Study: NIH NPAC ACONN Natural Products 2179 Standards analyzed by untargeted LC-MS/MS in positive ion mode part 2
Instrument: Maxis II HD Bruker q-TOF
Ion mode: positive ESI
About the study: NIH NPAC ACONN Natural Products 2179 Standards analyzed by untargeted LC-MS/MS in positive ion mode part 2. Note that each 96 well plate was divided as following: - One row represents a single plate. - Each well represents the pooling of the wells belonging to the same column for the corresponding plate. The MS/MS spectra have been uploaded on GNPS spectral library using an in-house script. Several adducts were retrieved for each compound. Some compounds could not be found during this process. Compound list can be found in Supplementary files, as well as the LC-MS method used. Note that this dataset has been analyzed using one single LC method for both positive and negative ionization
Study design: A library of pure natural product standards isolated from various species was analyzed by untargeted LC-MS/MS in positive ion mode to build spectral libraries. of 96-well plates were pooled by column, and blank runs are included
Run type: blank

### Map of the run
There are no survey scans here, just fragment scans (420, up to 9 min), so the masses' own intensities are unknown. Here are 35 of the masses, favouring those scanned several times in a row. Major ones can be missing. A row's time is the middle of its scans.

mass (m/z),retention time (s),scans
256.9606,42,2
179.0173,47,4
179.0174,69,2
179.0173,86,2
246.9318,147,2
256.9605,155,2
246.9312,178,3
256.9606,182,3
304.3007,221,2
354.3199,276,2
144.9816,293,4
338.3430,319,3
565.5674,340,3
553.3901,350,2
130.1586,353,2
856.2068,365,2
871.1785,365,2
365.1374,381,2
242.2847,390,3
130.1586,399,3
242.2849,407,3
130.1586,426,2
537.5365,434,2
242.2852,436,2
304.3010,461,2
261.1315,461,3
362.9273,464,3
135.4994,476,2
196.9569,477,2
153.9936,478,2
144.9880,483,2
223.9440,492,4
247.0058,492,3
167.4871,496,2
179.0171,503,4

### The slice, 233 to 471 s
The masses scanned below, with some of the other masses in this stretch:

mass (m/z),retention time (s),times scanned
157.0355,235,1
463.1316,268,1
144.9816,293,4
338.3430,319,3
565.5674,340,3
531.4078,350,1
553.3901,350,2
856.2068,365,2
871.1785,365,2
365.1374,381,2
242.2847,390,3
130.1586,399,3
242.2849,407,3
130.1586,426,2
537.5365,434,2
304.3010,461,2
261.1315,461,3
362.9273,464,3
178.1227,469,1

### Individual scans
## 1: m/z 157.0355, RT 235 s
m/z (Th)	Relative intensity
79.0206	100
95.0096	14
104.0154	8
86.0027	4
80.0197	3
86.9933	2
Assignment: Ion formula C4H13O2S2+; adduct and structure open. (p = 0.97)

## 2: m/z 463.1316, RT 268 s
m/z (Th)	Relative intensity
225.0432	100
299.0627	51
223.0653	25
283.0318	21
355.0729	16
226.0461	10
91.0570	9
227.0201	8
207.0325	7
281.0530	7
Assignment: Reads as siloxane background ion. (p = 0.92)

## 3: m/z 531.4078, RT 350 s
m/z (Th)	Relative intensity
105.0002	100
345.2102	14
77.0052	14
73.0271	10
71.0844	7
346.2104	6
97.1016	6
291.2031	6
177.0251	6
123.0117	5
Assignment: C30H59O5S+; most likely C30H58O5S as [M+H]+. No structure assigned. (p = 0.96). Likely class: Carboxylic acids and derivatives.
Chance of each structure for C30H58O5S [M+H]+:
Didodecyl 3,3'-sulphinylbispropionate, CCCCCCCCCCCCOC(=O)CC[S+]([O-])CCC(=O)OCCCCCCCCCCCC: 44%
CCCCCCCCCCCCOC(=O)CCSCCC(=O)OCCCCCCC(O)CCCCC: 4%
CCCCCCCCCCCCOC(=O)CCSCC(O)C(=O)OCCCCCCCCCCCC: 3%
CCCCCCCCCCCCOC(=O)CCSCCC(=O)OCCCCCCCCCCCCO (in silico): 3%
other: 46%

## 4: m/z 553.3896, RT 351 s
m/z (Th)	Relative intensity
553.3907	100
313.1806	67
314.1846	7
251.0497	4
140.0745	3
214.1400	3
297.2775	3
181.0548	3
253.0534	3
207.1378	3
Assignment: Elutes with scan 3, and the two masses fit one molecule, C30H58O5S, as [M+H]+ there and [M+Na]+ here. The ion is then C30H58NaO5S+.

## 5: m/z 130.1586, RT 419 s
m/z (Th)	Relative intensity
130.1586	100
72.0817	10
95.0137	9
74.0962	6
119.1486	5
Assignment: Ion formula C8H20N+; adduct and structure open. (p = 0.99) Likely class: Organonitrogen compounds.

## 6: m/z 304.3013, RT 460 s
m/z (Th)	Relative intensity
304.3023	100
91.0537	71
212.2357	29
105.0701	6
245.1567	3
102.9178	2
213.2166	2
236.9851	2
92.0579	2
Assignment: [M]+ of C21H38N: Benzododecinium, CCCCCCCCCCCC[N+](C)(C)Cc1ccccc1, or an isomer much like it. (p = 0.96). Likely class: Benzene and substituted derivatives.
Chance of each structure for C21H38N [M]+:
Benzododecinium, CCCCCCCCCCCC[N+](C)(C)Cc1ccccc1: 48%
other: 52%

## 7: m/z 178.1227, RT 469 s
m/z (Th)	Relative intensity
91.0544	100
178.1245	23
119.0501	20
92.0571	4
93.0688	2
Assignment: Ion formula C11H16NO+; adduct and structure open. (p = 0.99).
Chance of each structure for C11H16NO [M]+:
(2-formylphenyl)methyl-trimethylazanium, C[N+](C)(C)Cc1ccccc1C=O: 21%
(4-formylphenyl)methyl-trimethylazanium, C[N+](C)(C)Cc1ccc(C=O)cc1: 21%
trimethyl-(2-oxo-1-phenylethyl)azanium, C[N+](C)(C)C(C=O)c1ccccc1: 5%
trimethyl(phenacyl)azanium, C[N+](C)(C)CC(=O)c1ccccc1: 5%
other: 48%

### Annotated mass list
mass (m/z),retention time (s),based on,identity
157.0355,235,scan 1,C4H13O2S2+
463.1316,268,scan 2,probably a siloxane background ion
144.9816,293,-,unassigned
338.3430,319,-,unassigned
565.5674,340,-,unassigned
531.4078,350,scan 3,probably C30H58O5S [M+H]+
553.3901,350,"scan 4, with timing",probably [M+Na]+ of the molecule that gives 531.4078 (C30H58O5S)
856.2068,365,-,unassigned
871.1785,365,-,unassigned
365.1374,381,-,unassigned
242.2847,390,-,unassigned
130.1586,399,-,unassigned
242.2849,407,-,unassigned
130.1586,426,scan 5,C8H20N+
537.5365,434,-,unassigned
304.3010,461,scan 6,"Benzododecinium or an isomer, C21H38N [M]+, usually a lab contaminant"
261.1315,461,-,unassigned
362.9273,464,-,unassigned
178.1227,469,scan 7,C11H16NO+

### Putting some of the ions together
- At 350 s, 2 masses probably come from one molecule, C30H58O5S: 531.4078 [M+H]+ and 553.3901 [M+Na]+.